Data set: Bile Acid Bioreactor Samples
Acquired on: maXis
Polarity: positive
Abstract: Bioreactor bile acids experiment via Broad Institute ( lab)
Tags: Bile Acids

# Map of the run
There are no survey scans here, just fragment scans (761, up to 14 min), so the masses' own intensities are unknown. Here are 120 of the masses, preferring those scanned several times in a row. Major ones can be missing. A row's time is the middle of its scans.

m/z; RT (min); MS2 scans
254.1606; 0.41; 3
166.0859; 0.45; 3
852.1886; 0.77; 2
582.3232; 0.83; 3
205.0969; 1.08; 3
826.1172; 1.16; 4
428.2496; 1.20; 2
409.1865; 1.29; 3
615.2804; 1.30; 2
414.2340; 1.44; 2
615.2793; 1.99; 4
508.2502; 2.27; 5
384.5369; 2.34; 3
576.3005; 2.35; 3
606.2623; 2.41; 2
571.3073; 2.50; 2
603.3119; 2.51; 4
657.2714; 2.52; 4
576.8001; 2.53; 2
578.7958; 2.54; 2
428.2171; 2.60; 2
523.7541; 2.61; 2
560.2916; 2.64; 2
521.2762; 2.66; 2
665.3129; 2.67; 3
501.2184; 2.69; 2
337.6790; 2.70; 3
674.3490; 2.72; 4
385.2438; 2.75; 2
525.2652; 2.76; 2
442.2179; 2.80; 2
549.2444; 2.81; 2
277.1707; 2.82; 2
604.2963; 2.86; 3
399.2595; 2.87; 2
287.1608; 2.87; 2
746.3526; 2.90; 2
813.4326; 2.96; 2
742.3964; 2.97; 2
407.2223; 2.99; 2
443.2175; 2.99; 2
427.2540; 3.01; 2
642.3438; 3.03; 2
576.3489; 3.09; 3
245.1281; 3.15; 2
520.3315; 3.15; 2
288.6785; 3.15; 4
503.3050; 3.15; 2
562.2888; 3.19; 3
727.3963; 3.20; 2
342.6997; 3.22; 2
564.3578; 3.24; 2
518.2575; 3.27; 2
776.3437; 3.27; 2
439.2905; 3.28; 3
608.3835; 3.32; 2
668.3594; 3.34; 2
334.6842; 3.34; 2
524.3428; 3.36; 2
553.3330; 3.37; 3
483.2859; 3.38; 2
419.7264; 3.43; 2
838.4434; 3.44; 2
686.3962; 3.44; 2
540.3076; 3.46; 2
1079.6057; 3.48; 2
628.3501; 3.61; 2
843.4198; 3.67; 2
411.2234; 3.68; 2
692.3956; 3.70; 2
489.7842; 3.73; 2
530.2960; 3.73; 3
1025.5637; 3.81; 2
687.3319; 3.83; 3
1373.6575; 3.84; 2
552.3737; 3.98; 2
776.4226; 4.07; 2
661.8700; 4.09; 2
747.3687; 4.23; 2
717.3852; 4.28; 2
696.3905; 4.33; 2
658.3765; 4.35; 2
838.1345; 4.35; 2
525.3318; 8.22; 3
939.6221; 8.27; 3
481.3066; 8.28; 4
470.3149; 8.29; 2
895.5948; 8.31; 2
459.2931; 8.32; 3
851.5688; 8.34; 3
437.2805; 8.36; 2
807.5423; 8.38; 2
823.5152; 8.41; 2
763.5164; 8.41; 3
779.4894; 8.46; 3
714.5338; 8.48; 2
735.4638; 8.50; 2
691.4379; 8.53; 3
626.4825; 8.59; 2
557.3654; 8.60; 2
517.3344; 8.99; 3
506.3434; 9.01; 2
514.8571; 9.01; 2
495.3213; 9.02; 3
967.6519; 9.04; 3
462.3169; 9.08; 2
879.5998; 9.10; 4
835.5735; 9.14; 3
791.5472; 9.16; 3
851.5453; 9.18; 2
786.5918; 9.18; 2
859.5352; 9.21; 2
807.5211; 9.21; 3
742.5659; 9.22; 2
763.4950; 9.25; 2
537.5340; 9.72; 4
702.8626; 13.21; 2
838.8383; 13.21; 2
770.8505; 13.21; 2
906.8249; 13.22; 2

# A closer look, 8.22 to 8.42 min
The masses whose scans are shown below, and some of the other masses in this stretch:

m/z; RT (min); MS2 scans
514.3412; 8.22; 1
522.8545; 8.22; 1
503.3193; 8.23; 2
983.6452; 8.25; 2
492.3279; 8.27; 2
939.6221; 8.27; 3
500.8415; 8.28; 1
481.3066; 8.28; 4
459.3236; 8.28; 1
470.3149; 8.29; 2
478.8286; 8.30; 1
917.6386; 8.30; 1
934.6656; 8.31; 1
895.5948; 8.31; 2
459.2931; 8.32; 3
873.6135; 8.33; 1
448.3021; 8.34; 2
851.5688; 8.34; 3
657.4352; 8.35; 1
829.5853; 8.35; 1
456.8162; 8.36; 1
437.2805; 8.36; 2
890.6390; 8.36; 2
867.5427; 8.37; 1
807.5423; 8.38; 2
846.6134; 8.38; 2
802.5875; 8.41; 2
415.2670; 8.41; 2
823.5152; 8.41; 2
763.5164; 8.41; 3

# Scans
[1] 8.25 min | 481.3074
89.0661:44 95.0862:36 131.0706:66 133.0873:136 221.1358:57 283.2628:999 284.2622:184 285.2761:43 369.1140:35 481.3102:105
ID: Tentative formulas, best first: C27H46O5P+ 0.20.

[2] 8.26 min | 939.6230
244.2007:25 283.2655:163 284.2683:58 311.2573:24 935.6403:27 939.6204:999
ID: Likely formula C50H93O12P ([M+Na]+, ion C50H93NaO12P+). This ion alone may not settle the call.
Annotated peaks: 283.2655 C18H35O2+; 939.6204 C50H93NaO12P+ (precursor)

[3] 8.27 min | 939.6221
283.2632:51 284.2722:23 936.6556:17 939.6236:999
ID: Likely formula C50H93O12P ([M+Na]+, ion C50H93NaO12P+). This ion alone may not settle the call.
Annotated peaks: 283.2632 C18H35O2+; 939.6236 C50H93NaO12P+ (precursor)

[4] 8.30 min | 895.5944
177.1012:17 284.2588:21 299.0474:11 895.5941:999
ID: Ion formula probably C44H88NaO16+. This scan alone may not settle the call.

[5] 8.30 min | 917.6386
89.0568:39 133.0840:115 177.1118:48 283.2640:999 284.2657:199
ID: Elutes with scan 2, and together they fit one molecule, C50H93O12P, as [M+Na]+ there and [M+H]+ here. Without that clue: Ion formula probably C46H93O17+. This ion alone may not settle the call.
Annotated peaks: 133.0840 C6H13O3+; 177.1118 C8H17O4+; 283.2640 C18H35O2+

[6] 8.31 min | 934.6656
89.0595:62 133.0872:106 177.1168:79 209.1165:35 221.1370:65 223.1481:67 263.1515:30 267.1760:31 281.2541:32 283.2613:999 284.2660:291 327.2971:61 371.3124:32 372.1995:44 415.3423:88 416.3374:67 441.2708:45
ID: Appears at about the same time as scan 2, and together they fit one molecule, C50H93O12P, as [M+Na]+ there and [M+NH4]+ here. From this scan alone: [M+NH4]+ of C46H92O17; probably CCCCCCCCCCCCCCCC(=O)OCCOCCOCCOCCOCCOCCOCCOCCOCCOCCOCCOCCOCCOCCOCCO or a near isomer.
Annotated peaks: 89.0595 C4H9O2+; 133.0872 C6H13O3+; 221.1370 C10H21O5+; 223.1481 C17H19+; 283.2613 C18H35O2+; 415.3423 C24H47O5+; 416.3374 C23H46NO5+; 441.2708 C20H41O10+

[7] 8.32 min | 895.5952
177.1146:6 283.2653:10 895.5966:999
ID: [M+Na]+ of C44H88O16; a weak lead is CCCCCCCCCCCCCCCC(=O)OCCOCCOCCOCCOCCOCCOCCOCCOCCOCCOCCOCCOCCOCCO or something close to it. This scan alone may not settle the call.
Annotated peaks: 283.2653 C18H35O2+; 895.5966 C44H88NaO16+ (precursor)

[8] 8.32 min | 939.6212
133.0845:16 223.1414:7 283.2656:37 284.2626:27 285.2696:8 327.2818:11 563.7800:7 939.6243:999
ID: Comes out with scan 6, and the two masses fit one molecule, C46H92O17, as [M+NH4]+ there and [M+Na]+ here. The ion is then C46H92NaO17+.

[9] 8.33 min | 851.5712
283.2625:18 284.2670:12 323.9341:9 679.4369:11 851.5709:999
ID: Ion formula probably C42H84NaO15+. This ion alone may not settle the call.

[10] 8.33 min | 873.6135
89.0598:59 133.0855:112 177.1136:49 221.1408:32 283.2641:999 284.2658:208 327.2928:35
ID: Appears at about the same time as scan 7, and together they fit one molecule, C44H88O16, as [M+Na]+ there and [M+H]+ here. [M+H]+ of C44H88O16; a weak lead is CCCCCCCCCCCCCCCC(=O)OCCOCCOCCOCCOCCOCCOCCOCCOCCOCCOCCOCCOCCOCCO or something close to it.
Annotated peaks: 89.0598 C4H9O2+; 133.0855 C6H13O3+; 177.1136 C8H17O4+; 283.2641 C18H35O2+

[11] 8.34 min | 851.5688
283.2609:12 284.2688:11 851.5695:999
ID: [M+Na]+ of C42H84O15; a weak lead is CCCCCCCCCCCCCCCC(=O)OCCOCCOCCOCCOCCOCCOCCOCCOCCOCCOCCOCCOCCO or something close to it. This ion alone may not settle the call.
Annotated peaks: 283.2609 C18H35O2+; 851.5695 C42H84NaO15+ (precursor)

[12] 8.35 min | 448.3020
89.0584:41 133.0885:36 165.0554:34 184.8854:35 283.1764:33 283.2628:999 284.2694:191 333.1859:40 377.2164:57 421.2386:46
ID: Tentative formulas, best first: C26H42NO5+ 0.08.

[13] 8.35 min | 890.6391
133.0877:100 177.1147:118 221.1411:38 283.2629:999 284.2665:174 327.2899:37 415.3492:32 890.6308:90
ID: Appears at about the same time as scan 7, and together they fit one molecule, C44H88O16, as [M+Na]+ there and [M+NH4]+ here. [M+NH4]+ of C44H88O16; a weak lead is CCCCCCCCCCCCCCCC(=O)OCCOCCOCCOCCOCCOCCOCCOCCOCCOCCOCCOCCOCCOCCO or something close to it.
Annotated peaks: 283.2629 C18H35O2+; 890.6308 C44H92NO16+ (precursor)

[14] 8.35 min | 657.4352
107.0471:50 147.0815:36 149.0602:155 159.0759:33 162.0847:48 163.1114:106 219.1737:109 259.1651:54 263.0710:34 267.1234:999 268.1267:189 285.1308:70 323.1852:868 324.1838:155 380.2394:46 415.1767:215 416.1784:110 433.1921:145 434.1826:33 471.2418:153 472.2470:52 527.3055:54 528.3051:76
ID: Tentatively CC(C)(C)c1cc(CCC(=O)OCC(CO)(CO)COC(=O)CCc2cc(C(C)(C)C)c(O)c(C(C)(C)C)c2)cc(C(C)(C)C)c1O (C39H60O8, [M+H]+). Likely class: Benzene and substituted derivatives.
Possible structures for C39H60O8 [M+H]+ (probability): CC(C)(C)c1cc(CCC(=O)OCC(CO)(CO)COC(=O)CCc2cc(C(C)(C)C)c(O)c(C(C)(C)C)c2)cc(C(C)(C)C)c1O: 64%; CC(C)(C)c1cc(CCC(=O)OCC(C)(COC(=O)CCc2cc(C(C)(C)C)c(O)c(C(C)(C)C)c2)C(O)O)cc(C(C)(C)C)c1O: 7%; not listed: 29%
Annotated peaks: 149.0602 C9H9O2+; 163.1114 C11H15O+; 219.1737 C15H23O+; 267.1234 C14H19O5+; 285.1308 C14H21O6+; 323.1852 C18H27O5+; 415.1767 C23H27O7+; 471.2418 C27H35O7+; 527.3055 C31H43O7+

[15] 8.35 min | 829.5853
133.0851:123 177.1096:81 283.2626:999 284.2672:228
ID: Appears at about the same time as scan 11, and together they fit one molecule, C42H84O15, as [M+Na]+ there and [M+H]+ here. [M+H]+ of C42H84O15; a weak lead is CCCCCCCCCCCCCCCC(=O)OCCOCCOCCOCCOCCOCCOCCOCCOCCOCCOCCOCCOCCO or something close to it.
Annotated peaks: 133.0851 C6H13O3+; 283.2626 C18H35O2+

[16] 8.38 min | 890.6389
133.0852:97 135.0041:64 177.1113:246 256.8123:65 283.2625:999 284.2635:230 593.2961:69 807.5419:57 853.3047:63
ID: Comes out with scan 7, and the two masses fit one molecule, C44H88O16, as [M+Na]+ there and [M+NH4]+ here. [M+NH4]+ of C44H88O16; a weak lead is CCCCCCCCCCCCCCCC(=O)OCCOCCOCCOCCOCCOCCOCCOCCOCCOCCOCCOCCOCCOCCO or something close to it.
Annotated peaks: 133.0852 C6H13O3+; 177.1113 C8H17O4+; 283.2625 C18H35O2+; 593.2961 C24H49O16+

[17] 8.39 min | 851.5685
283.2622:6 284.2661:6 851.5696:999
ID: [M+Na]+ of C42H84O15; a weak lead is CCCCCCCCCCCCCCCC(=O)OCCOCCOCCOCCOCCOCCOCCOCCOCCOCCOCCOCCOCCO or something close to it. This ion alone may not settle the call.
Annotated peaks: 283.2622 C18H35O2+; 851.5696 C42H84NaO15+ (precursor)

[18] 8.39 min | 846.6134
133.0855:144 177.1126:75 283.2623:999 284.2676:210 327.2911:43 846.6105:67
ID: Elutes with scan 11, and the two masses fit one molecule, C42H84O15, as [M+Na]+ there and [M+NH4]+ here. [M+NH4]+ of C42H84O15; probably CCCCCCCCCCCCCCCC(=O)OCCOCCOCCOCCOCCOCCOCCOCCOCCOCCOCCOCCOCCO or a near isomer. Likely class: Fatty Acyls.
Annotated peaks: 133.0855 C6H13O3+; 177.1126 C8H17O4+; 283.2623 C18H35O2+; 327.2911 C20H39O3+; 846.6105 C42H88NO15+ (precursor)

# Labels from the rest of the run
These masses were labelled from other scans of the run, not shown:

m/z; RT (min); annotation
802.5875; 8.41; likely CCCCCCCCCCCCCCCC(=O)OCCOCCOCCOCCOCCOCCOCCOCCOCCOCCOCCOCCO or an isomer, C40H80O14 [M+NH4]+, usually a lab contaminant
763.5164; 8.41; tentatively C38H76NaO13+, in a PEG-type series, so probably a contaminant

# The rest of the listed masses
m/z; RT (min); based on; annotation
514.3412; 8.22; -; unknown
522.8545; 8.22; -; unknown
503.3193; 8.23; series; probably a PEG-type polymer or detergent, in a series 44.026 Da apart in neutral mass
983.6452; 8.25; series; probably a PEG-type polymer or detergent, in a series 44.026 Da apart in neutral mass
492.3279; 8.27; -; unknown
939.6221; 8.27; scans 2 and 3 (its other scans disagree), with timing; probably C50H93O12P [M+Na]+, though it may just be [M+Na]+ of the molecule that gives 934.6656 (C46H92O17), usually a lab contaminant
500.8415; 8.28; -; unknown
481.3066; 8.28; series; probably a PEG-type polymer or detergent, in a series 44.026 Da apart in neutral mass
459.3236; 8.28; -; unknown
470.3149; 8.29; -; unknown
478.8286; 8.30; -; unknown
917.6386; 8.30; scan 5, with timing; probably [M+H]+ of the molecule that gives 934.6656 (C46H92O17), usually a lab contaminant
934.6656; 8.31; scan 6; likely CCCCCCCCCCCCCCCC(=O)OCCOCCOCCOCCOCCOCCOCCOCCOCCOCCOCCOCCOCCOCCOCCO or an isomer, C46H92O17 [M+NH4]+, usually a lab contaminant
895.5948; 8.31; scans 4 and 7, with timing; probably [M+Na]+ of the molecule that gives 873.6135 (C44H88O16), usually a lab contaminant
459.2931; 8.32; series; probably a PEG-type polymer or detergent, in a series 44.026 Da apart in neutral mass
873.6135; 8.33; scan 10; tentatively CCCCCCCCCCCCCCCC(=O)OCCOCCOCCOCCOCCOCCOCCOCCOCCOCCOCCOCCOCCOCCO or an isomer, C44H88O16 [M+H]+, usually a lab contaminant
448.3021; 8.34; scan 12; unknown
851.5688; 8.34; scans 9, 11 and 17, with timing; probably [M+Na]+ of the molecule that gives 846.6134 (C42H84O15), usually a lab contaminant
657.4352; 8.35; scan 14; tentatively CC(C)(C)c1cc(CCC(=O)OCC(CO)(CO)COC(=O)CCc2cc(C(C)(C)C)c(O)c(C(C)(C)C)c2)cc(C(C)(C)C)c1O, C39H60O8 [M+H]+, usually a lab contaminant
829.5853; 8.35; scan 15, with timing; probably [M+H]+ of the molecule that gives 846.6134 (C42H84O15), usually a lab contaminant
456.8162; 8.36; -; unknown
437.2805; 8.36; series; probably a PEG-type polymer or detergent, in a series 44.026 Da apart in neutral mass
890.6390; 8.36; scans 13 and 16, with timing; probably [M+NH4]+ of the molecule that gives 873.6135 (C44H88O16), usually a lab contaminant
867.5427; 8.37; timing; probably [M+K]+ of the molecule that gives 846.6134 (C42H84O15), usually a lab contaminant
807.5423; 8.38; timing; probably [M+Na]+ of the molecule that gives 802.5875 (C40H80O14), usually a lab contaminant
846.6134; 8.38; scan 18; likely CCCCCCCCCCCCCCCC(=O)OCCOCCOCCOCCOCCOCCOCCOCCOCCOCCOCCOCCOCCO or an isomer, C42H84O15 [M+NH4]+, usually a lab contaminant
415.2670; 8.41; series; probably a PEG-type polymer or detergent, in a series 44.026 Da apart in neutral mass
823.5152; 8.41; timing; probably [M+K]+ of the molecule that gives 802.5875 (C40H80O14), usually a lab contaminant

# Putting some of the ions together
- At 8.31 min, 2 masses probably come from one molecule, likely CCCCCCCCCCCCCCCC(=O)OCCOCCOCCOCCOCCOCCOCCOCCOCCOCCOCCOCCOCCOCCOCCO or an isomer (C46H92O17), usually a lab contaminant: 934.6656 [M+NH4]+ and 917.6386 [M+H]+.
- At 8.33 min, 3 masses probably come from one molecule, tentatively CCCCCCCCCCCCCCCC(=O)OCCOCCOCCOCCOCCOCCOCCOCCOCCOCCOCCOCCOCCOCCO or an isomer (C44H88O16), usually a lab contaminant: 873.6135 [M+H]+, 895.5948 [M+Na]+ and 890.6390 [M+NH4]+.
- At 8.38 min, 4 masses probably come from one molecule, likely CCCCCCCCCCCCCCCC(=O)OCCOCCOCCOCCOCCOCCOCCOCCOCCOCCOCCOCCOCCO or an isomer (C42H84O15), usually a lab contaminant: 846.6134 [M+NH4]+, 829.5853 [M+H]+, 851.5688 [M+Na]+ and 867.5427 [M+K]+.
- At 8.41 min, 3 masses probably come from one molecule, likely CCCCCCCCCCCCCCCC(=O)OCCOCCOCCOCCOCCOCCOCCOCCOCCOCCOCCOCCO or an isomer (C40H80O14), usually a lab contaminant: 802.5875 [M+NH4]+, 807.5423 [M+Na]+ and 823.5152 [M+K]+.